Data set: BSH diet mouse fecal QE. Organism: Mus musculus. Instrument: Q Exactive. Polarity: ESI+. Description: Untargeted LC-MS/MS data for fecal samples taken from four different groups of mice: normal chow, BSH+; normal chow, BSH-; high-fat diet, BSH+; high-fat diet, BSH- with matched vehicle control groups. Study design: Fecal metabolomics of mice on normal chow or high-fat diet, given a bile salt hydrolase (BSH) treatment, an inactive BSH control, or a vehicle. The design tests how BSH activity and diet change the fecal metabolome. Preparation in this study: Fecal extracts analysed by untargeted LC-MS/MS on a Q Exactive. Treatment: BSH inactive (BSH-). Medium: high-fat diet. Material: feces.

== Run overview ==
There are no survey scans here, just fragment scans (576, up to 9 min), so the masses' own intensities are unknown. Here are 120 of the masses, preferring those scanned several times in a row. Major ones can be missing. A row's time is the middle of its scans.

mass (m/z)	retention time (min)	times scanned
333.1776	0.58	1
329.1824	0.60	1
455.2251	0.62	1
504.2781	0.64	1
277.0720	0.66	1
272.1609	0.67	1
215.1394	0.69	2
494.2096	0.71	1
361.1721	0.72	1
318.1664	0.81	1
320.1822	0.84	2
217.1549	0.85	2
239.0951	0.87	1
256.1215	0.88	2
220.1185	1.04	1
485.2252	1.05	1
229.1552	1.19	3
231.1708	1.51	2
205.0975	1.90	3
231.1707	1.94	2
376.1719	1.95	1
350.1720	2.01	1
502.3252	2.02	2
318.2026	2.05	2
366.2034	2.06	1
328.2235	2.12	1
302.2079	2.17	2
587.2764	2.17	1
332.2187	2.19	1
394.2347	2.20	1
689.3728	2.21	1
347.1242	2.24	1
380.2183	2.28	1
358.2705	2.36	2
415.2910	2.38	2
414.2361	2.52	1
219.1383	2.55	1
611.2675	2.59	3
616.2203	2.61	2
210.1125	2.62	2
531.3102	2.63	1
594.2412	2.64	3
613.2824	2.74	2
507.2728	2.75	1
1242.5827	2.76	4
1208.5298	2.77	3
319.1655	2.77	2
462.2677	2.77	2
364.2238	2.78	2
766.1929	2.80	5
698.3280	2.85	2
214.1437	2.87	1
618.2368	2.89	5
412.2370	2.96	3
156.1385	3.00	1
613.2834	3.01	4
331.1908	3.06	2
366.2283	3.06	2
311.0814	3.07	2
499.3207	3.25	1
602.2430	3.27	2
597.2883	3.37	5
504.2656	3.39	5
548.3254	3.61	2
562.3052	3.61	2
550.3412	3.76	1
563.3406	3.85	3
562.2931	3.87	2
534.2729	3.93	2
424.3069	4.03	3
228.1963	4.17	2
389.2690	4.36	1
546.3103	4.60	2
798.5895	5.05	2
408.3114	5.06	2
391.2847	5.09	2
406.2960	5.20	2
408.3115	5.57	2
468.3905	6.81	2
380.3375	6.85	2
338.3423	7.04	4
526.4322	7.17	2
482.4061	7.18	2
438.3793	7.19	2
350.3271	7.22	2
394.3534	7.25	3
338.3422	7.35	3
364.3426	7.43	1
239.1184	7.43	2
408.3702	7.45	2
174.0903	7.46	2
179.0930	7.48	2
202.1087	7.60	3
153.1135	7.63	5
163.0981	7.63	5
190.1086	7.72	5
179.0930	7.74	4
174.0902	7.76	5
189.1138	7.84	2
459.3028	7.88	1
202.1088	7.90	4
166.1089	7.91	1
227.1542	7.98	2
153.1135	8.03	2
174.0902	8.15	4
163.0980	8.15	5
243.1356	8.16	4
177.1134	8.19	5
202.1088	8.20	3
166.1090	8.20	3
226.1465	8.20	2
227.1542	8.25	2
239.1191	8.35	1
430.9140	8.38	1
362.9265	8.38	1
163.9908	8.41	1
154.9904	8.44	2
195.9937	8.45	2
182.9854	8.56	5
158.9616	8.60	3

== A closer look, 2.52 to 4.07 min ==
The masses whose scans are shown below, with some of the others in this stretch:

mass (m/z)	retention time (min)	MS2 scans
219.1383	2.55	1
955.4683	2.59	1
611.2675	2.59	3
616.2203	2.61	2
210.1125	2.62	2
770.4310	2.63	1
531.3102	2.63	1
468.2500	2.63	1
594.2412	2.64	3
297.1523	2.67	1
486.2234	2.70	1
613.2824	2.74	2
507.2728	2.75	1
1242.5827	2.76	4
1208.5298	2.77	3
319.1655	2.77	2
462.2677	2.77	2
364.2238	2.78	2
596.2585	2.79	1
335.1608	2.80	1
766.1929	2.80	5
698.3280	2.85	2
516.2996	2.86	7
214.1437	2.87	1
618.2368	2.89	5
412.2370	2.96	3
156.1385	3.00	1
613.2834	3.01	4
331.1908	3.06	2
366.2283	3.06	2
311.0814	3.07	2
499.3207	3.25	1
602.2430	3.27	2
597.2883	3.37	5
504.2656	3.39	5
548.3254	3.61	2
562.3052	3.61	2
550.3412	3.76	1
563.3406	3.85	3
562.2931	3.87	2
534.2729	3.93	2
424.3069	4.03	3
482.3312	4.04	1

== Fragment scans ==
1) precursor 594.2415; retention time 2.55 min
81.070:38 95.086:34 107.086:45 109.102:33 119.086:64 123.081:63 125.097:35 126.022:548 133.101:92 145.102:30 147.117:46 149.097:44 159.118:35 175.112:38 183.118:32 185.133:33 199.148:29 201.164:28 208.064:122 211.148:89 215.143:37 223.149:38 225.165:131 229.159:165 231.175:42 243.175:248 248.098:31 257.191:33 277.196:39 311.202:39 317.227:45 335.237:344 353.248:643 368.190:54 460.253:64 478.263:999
Ion C26H44NO10S2+, likely [M+H]+ of C26H43NO10S2; structure open. Confidence 0.90. Likely class: Steroids and steroid derivatives.
Ranked candidates for C26H43NO10S2 [M+H]+:
CC(CCC(=O)NCCS(=O)(=O)O)C1CCC2C3C(OS(=O)(=O)O)CC4CC(=O)CCC4(C)C3CC(O)C12C (in silico) (0.08)
CC(CCC(=O)NCCS(=O)(=O)O)C1CCC2C3C(O)C=C4CC(OS(=O)(=O)O)CCC4(C)C3CC(O)C12C (0.07)
CC(CCC(=O)NCCS(=O)(=O)O)C1CCC2C3C(O)CC4CC(=O)CCC4(C)C3CC(OS(=O)(=O)O)C12C (in silico) (0.06)
something else (0.79)
Assigned peaks:
107.086 C8H11+
119.086 C9H11+
123.081 C8H11O+
126.022 C2H8NO3S+
133.101 C10H13+
147.117 C11H15+
149.097 C10H13O+
208.064 C7H14NO4S+
211.148 C16H19+
225.165 C17H21+
229.159 C16H21O+
231.175 C16H23O+
243.175 C17H23O+
317.227 C24H29+
335.237 C24H31O+
353.248 C24H33O2+
368.190 C19H30NO4S+
460.253 C22H38NO9+

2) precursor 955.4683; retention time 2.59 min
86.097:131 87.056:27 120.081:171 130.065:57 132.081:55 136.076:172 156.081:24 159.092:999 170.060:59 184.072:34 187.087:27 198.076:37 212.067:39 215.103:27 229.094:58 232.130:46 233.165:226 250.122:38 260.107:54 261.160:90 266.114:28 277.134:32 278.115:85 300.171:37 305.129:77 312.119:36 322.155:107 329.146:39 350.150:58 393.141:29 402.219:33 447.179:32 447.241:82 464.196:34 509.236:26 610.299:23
Best ion formula, uncertain: C48H63N10O11+. Confidence 0.66.
Assigned peaks:
86.097 C5H12N+
120.081 C8H10N+
130.065 C9H8N+
132.081 C9H10N+
136.076 C8H10NO+
159.092 C10H11N2+
170.060 C11H8NO+
229.094 C8H13N4O4+
233.165 C14H21N2O+
261.160 C15H21N2O2+
322.155 C19H20N3O2+
350.150 C20H20N3O3+

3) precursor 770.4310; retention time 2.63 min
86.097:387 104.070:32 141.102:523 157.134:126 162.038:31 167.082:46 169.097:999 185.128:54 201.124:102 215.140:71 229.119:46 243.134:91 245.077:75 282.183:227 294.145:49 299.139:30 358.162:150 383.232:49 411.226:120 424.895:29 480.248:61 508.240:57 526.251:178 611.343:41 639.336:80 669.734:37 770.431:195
Small ions: 169.097 C8H13N2O2+, 157.134 C8H17N2O+, 141.102 C7H13N2O+, 86.097 C5H12N+. Possible markers: 86.097 (leucine or isoleucine immonium).

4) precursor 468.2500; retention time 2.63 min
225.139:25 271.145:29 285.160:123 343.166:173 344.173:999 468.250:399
Ranked ion formulas (unconfirmed): C26H34N3O5+ 0.75. If right, neutral C26H33N3O5, [M+H]+. Under C26H34N3O5+: peaks explained: 343.166 C19H23N2O4+, 285.160 C17H21N2O2+.

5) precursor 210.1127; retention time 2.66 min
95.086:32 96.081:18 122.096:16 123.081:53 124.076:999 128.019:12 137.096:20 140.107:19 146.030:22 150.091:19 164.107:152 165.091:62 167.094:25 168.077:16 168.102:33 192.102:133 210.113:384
Ion C11H16NO3+, likely [M+H]+ of C11H15NO3; structure open. Confidence 0.79.
Assigned peaks:
123.081 C8H11O+
124.076 C7H10NO+
164.107 C10H14NO+
165.091 C10H13O2+
192.102 C11H14NO2+
210.113 C11H16NO3+ (precursor)

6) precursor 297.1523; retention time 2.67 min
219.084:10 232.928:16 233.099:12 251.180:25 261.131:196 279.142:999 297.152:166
Precursor loses H2O to 279.142, 2 H2O to 261.131. Ranked ion formulas (unconfirmed): C16H25O3S+ 0.90. If right, neutral C16H24O3S, [M+H]+. Under C16H25O3S+: fragment formulas: 279.142 C16H23O2S+, 261.131 C16H21OS+.

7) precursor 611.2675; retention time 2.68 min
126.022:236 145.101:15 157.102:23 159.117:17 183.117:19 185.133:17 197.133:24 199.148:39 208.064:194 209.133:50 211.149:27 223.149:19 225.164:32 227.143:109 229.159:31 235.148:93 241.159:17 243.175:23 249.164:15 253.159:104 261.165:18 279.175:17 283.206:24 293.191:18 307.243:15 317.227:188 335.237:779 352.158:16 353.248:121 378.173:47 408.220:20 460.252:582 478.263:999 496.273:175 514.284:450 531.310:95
Appears at about the same time as scan 1, and the two masses fit one molecule, C26H43NO10S2, as [M+H]+ there and [M+NH4]+ here. So this ion is probably C26H47N2O10S2+.
Ranked candidates for C26H43NO10S2 [M+NH4]+:
CC(CCC(=O)NCCS(=O)(=O)O)C1CCC2C3C(=O)CC4CC(OS(=O)(=O)O)CCC4(C)C3CC(O)C12C (in silico) (0.06)
CC(CCC(=O)NCCS(=O)(=O)O)C1CCC2C3C(OS(=O)(=O)O)CC4CC(=O)CCC4(C)C3CC(O)C12C (in silico) (0.04)
something else (0.90)
Assigned peaks:
126.022 C2H8NO3S+
208.064 C7H14NO4S+
227.143 C16H19O+
514.284 C26H44NO7S+
531.310 C26H47N2O7S+

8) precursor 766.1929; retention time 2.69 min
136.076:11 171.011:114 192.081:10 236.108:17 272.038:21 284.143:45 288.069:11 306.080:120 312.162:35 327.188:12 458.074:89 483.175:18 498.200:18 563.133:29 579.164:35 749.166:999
Tentatively Acid Blue 9, CCN(Cc1cccc(S(=O)(=O)O)c1)c1ccc(C(=C2C=CC(=[N+](CC)Cc3cccc(S(=O)(=O)[O-])c3)C=C2)c2ccccc2S(=O)(=O)O)cc1 (C37H36N2O9S3, [M+NH4]+). Confidence 0.60.
Ranked candidates for C37H36N2O9S3 [M+NH4]+:
Acid Blue 9, CCN(Cc1cccc(S(=O)(=O)O)c1)c1ccc(C(=C2C=CC(=[N+](CC)Cc3cccc(S(=O)(=O)[O-])c3)C=C2)c2ccccc2S(=O)(=O)O)cc1 (0.60)
CCN(Cc1ccccc1S(=O)(=O)O)c1ccc(C(=C2C=CC(=[N+](CC)Cc3ccccc3S(=O)(=O)O)C=C2)c2ccccc2S(=O)(=O)[O-])cc1 (0.07)
C.I. Acid Green 5, CCN(Cc1cccc(S(=O)(=O)O)c1)c1ccc(C(=C2C=CC(=[N+](CC)Cc3cccc(S(=O)(=O)[O-])c3)C=C2)c2ccc(S(=O)(=O)O)cc2)cc1 (0.04)
CCN(Cc1ccc(S(=O)(=O)O)cc1)c1ccc(C(=C2C=CC(=[N+](CC)Cc3ccc(S(=O)(=O)O)cc3)C=C2)c2ccccc2S(=O)(=O)[O-])cc1 (0.03)
something else (0.26)
Assigned peaks:
171.011 C7H7O3S+
749.166 C37H37N2O9S3+

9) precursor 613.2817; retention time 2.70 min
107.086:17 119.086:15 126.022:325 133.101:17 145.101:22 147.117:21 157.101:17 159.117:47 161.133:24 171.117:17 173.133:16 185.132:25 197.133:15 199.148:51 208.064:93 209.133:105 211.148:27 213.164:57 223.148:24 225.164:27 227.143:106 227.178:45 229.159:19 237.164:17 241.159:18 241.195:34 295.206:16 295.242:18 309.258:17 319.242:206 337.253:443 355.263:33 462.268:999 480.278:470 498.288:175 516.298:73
Composition C26H49N2O10S2+; not identified further.

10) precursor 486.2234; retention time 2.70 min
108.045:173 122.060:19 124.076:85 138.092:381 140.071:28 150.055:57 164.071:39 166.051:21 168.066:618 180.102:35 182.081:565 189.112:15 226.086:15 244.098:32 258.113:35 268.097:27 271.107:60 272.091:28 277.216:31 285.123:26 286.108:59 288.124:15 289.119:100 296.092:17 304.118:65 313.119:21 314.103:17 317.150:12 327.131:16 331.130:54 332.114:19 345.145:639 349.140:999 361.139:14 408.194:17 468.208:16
Small ions: 168.066 C8H10NO3+, 138.092 C8H12NO+, 124.076 C7H10NO+, 108.045 C6H6NO+. Ranked ion formulas (unconfirmed): C25H32N3O7+ 0.28.

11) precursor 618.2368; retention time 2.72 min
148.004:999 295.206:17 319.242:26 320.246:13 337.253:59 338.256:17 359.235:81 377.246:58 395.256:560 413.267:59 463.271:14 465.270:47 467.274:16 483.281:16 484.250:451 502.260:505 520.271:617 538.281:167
[M+Na]+ of C26H45NO10S2; a weak lead is 3-Sulfocholyltaurine, CC(CCC(=O)NCCS(=O)(=O)O)C1CCC2C3C(O)CC4CC(OS(=O)(=O)O)CCC4(C)C3CC(O)C12C or something close to it. Confidence 0.52. Likely class: Steroids and steroid derivatives.
Ranked candidates for C26H45NO10S2 [M+Na]+:
3-Sulfocholyltaurine, CC(CCC(=O)NCCS(=O)(=O)O)C1CCC2C3C(O)CC4CC(OS(=O)(=O)O)CCC4(C)C3CC(O)C12C (0.14)
CC(CCC(=O)NCCS(=O)(=O)O)C1CCC2C3C(OS(=O)(=O)O)CC4CC(O)CCC4(C)C3CC(O)C12C (0.09)
CC(CCC(=O)NCCS(=O)(=O)O)C1CCC2C3C(OS(=O)(=O)O)C(O)C4CC(O)CCC4(C)C3CCC12C (0.07)
something else (0.70)
Assigned peaks:
413.267 C24H38NaO4+
484.250 C25H40O7S+•
502.260 C25H42O8S+•
520.271 C26H43NNaO6S+
538.281 C26H45NNaO7S+

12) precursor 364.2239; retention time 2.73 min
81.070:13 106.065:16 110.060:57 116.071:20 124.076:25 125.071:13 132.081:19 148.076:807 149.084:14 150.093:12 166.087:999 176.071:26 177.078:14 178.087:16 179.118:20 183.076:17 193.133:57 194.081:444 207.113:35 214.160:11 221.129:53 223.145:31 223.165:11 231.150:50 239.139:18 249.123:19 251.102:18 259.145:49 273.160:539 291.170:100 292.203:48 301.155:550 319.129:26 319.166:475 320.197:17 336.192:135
Precursor loses C2H4 to 336.192, C2H7N to 319.166, C3H9NO2 to 273.160. Ranked ion formulas (unconfirmed): C19H30N3O4+ 0.78. If right, neutral C19H29N3O4, [M+H]+. Under C19H30N3O4+: fragments: 336.192 C17H26N3O4+, 319.166 C17H23N2O4+, 301.155 C17H21N2O3+, 292.203 C16H26N3O2+, 291.170 C16H23N2O3+, 273.160 C16H21N2O2+, 259.145 C15H19N2O2+, 231.150 C14H19N2O+, 221.129 C12H17N2O2+, 194.081 C10H12NO3+, 193.133 C11H17N2O+, 166.087 C9H12NO2+, 148.076 C9H10NO+, 110.060 C6H8NO+.

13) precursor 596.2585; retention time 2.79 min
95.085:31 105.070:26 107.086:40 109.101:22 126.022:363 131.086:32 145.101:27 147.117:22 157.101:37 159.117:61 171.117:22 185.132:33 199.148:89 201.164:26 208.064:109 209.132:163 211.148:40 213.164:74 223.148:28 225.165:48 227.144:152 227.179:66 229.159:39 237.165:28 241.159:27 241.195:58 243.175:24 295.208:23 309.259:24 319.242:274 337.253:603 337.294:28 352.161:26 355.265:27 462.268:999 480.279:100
Composition C26H46NO10S2+; not identified further. Confidence 0.97. Likely class: Steroids and steroid derivatives.
Assigned peaks:
107.086 C8H11+
126.022 C2H8NO3S+
159.117 C12H15+
199.148 C15H19+
208.064 C7H14NO4S+
209.132 C16H17+
211.148 C16H19+
213.164 C16H21+
225.165 C17H21+
227.144 C16H19O+
227.179 C17H23+
241.195 C18H25+
319.242 C24H31+
337.253 C24H33O+

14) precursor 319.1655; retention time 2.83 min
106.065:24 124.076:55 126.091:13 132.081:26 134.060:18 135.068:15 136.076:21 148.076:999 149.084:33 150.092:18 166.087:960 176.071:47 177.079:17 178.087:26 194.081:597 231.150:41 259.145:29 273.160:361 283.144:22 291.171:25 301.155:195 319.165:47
Composition C17H23N2O4+; not identified further. Confidence 1.00.
Assigned peaks:
124.076 C7H10NO+
148.076 C9H10NO+
166.087 C9H12NO2+
176.071 C10H10NO2+
194.081 C10H12NO3+
231.150 C14H19N2O+
273.160 C16H21N2O2+
301.155 C17H21N2O3+
319.165 C17H23N2O4+ (precursor)

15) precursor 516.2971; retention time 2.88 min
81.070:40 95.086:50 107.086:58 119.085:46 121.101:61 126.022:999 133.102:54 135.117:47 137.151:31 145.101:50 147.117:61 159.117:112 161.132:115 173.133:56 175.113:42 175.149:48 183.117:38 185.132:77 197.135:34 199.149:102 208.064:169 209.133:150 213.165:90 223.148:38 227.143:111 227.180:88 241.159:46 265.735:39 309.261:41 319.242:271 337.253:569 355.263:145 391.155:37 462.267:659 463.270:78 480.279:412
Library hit: Taurocholic acid; C26H45NO7S; [M+H]+; CC(CCC(=O)NCCS(=O)(=O)O)C1CCC2C3C(O)CC4CC(O)CCC4(C)C3CC(O)C12C. Alternative with the same formula: taurohyocholic acid (CC(CCC(=O)NCCS(=O)(=O)O)C1CCC2C3C(O)C(O)C4CC(O)CCC4(C)C3CCC12C).
Assigned peaks:
81.070 C6H9+
95.086 C7H11+
107.086 C8H11+
119.085 C9H11+
121.101 C9H13+
126.022 C2H8NO3S+
133.102 C10H13+
135.117 C10H15+
145.101 C11H13+
147.117 C11H15+
159.117 C12H15+
161.132 C12H17+
173.133 C13H17+
183.117 C14H15+
185.132 C14H17+
199.149 C15H19+
208.064 C7H14NO4S+
209.133 C16H17+
213.165 C16H21+
223.148 C17H19+
227.143 C16H19O+
227.180 C17H23+
241.159 C17H21O+
319.242 C24H31+
337.253 C24H33O+
462.267 C26H40NO4S+
480.279 C26H42NO5S+

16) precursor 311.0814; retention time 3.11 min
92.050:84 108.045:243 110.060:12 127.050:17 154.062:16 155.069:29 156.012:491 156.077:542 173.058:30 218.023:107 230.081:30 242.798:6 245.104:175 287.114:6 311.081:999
Neutral formula C12H14N4O4S ([M+H]+); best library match Sulfadimethoxine, SMILES COc1cc(NS(=O)(=O)c2ccc(N)cc2)nc(OC)n1.
Assigned peaks:
92.050 C6H6N+ (*c1ccc(N)cc1)
108.045 C6H6NO+
110.060 C6H8NO+
127.050 C5H7N2O2+
154.062 C6H8N3O2+ (*Nc1cc(OC)nc(OC)n1)
156.012 C6H6NO2S+ (*S(=O)(=O)c1ccc(N)cc1)
156.077 C6H10N3O2+ (*Nc1cc(OC)nc(OC)n1)
218.023 C6H8N3O4S+ (*S(=O)(=O)Nc1cc(OC)nc(OC)n1)
245.104 C12H13N4O2+
311.081 C12H15N4O4S+ (precursor)

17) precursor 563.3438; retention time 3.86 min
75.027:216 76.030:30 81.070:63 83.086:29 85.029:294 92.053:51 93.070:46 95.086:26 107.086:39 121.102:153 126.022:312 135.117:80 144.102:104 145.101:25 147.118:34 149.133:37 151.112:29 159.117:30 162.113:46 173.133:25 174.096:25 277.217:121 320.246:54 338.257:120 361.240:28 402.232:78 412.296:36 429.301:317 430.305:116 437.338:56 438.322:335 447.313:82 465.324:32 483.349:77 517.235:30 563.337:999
Small ions: 173.133 C13H17+, 162.113 C7H16NO3+, 159.117 C12H15+, 151.112 C10H15O+, 149.133 C11H17+, 145.101 C11H13+, 144.102 C7H14NO2+, 135.117 C10H15+, 121.102 C9H13+, 107.086 C8H11+, 95.086 C7H11+, 93.070 C7H9+, 85.029 C4H5O2+, 83.086 C6H11+, 81.070 C6H9+.

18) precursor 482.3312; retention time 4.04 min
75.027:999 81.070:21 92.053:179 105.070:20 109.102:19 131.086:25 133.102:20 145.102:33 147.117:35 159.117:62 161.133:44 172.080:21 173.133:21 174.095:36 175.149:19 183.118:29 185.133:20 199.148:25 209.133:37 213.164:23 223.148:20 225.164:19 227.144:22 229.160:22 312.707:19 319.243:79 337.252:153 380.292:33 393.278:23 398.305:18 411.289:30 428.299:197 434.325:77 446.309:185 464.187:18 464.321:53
Tentatively CSCCNC(=O)CCC(C)C1CCC2C3C(O)C(O)C4CC(O)CCC4(C)C3CCC12C (C27H47NO4S, [M+H]+). Confidence 0.57.
Ranked candidates for C27H47NO4S [M+H]+:
CSCCNC(=O)CCC(C)C1CCC2C3C(O)C(O)C4CC(O)CCC4(C)C3CCC12C (0.57)
CSCCNC(=O)CCC(C)C1CCC2C3C(O)CC4CC(O)CCC4(C)C3CC(O)C12C (0.17)
something else (0.26)
Assigned peaks:
75.027 C3H7S+
92.053 C3H10NS+
159.117 C12H15+
161.133 C12H17+
319.243 C24H31+
337.252 C24H33O+
428.299 C27H42NOS+
446.309 C27H44NO2S+
464.321 C27H46NO3S+

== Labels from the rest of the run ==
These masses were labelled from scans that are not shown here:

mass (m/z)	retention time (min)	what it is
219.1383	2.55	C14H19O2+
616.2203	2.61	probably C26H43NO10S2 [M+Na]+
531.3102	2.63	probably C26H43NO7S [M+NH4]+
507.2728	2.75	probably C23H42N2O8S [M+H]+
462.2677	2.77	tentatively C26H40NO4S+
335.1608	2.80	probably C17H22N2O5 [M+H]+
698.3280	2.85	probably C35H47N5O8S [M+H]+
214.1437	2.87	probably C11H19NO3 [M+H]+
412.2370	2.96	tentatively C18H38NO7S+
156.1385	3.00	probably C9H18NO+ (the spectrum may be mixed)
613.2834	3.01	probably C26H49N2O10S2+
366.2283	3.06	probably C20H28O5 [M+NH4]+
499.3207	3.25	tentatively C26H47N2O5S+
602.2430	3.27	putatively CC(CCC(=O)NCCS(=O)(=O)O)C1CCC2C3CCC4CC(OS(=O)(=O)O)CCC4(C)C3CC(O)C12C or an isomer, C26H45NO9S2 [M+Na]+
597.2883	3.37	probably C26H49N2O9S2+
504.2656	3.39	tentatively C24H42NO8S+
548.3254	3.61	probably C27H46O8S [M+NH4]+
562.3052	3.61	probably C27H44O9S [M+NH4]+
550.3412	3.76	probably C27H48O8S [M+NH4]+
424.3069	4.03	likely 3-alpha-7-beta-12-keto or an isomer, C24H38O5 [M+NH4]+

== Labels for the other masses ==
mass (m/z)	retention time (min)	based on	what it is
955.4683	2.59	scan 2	tentatively C48H63N10O11+
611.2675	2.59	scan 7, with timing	probably [M+NH4]+ of the molecule that gives 594.2412 (C26H43NO10S2)
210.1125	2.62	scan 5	probably C11H15NO3 [M+H]+
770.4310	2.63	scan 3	unknown
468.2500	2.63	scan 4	unknown
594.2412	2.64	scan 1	probably C26H43NO10S2 [M+H]+
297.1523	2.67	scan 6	unknown
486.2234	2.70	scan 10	unknown
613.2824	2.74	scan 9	probably C26H49N2O10S2+
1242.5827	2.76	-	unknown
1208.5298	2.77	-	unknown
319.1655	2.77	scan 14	C17H23N2O4+
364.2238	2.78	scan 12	unknown
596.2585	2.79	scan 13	C26H46NO10S2+
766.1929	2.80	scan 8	tentatively Acid Blue 9, C37H36N2O9S3 [M+NH4]+, usually a lab contaminant
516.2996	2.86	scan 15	putatively Taurocholic acid or an isomer, C26H45NO7S [M+H]+
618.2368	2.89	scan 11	tentatively 3-Sulfocholyltaurine or an isomer, C26H45NO10S2 [M+Na]+
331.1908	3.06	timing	probably [M+H-H2O]+ of the molecule that gives 366.2283 (C20H28O5)
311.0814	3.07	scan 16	putatively Sulfadimethoxine, C12H14N4O4S [M+H]+, often an added standard
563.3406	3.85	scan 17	unknown
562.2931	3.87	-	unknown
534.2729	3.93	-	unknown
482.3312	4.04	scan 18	tentatively CSCCNC(=O)CCC(C)C1CCC2C3C(O)C(O)C4CC(O)CCC4(C)C3CCC12C, C27H47NO4S [M+H]+

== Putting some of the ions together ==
- At 2.64 min, 2 masses probably come from one molecule, C26H43NO10S2: 594.2412 [M+H]+ and 611.2675 [M+NH4]+.
- At 3.06 min, 2 masses probably come from one molecule, C20H28O5: 366.2283 [M+NH4]+ and 331.1908 [M+H-H2O]+.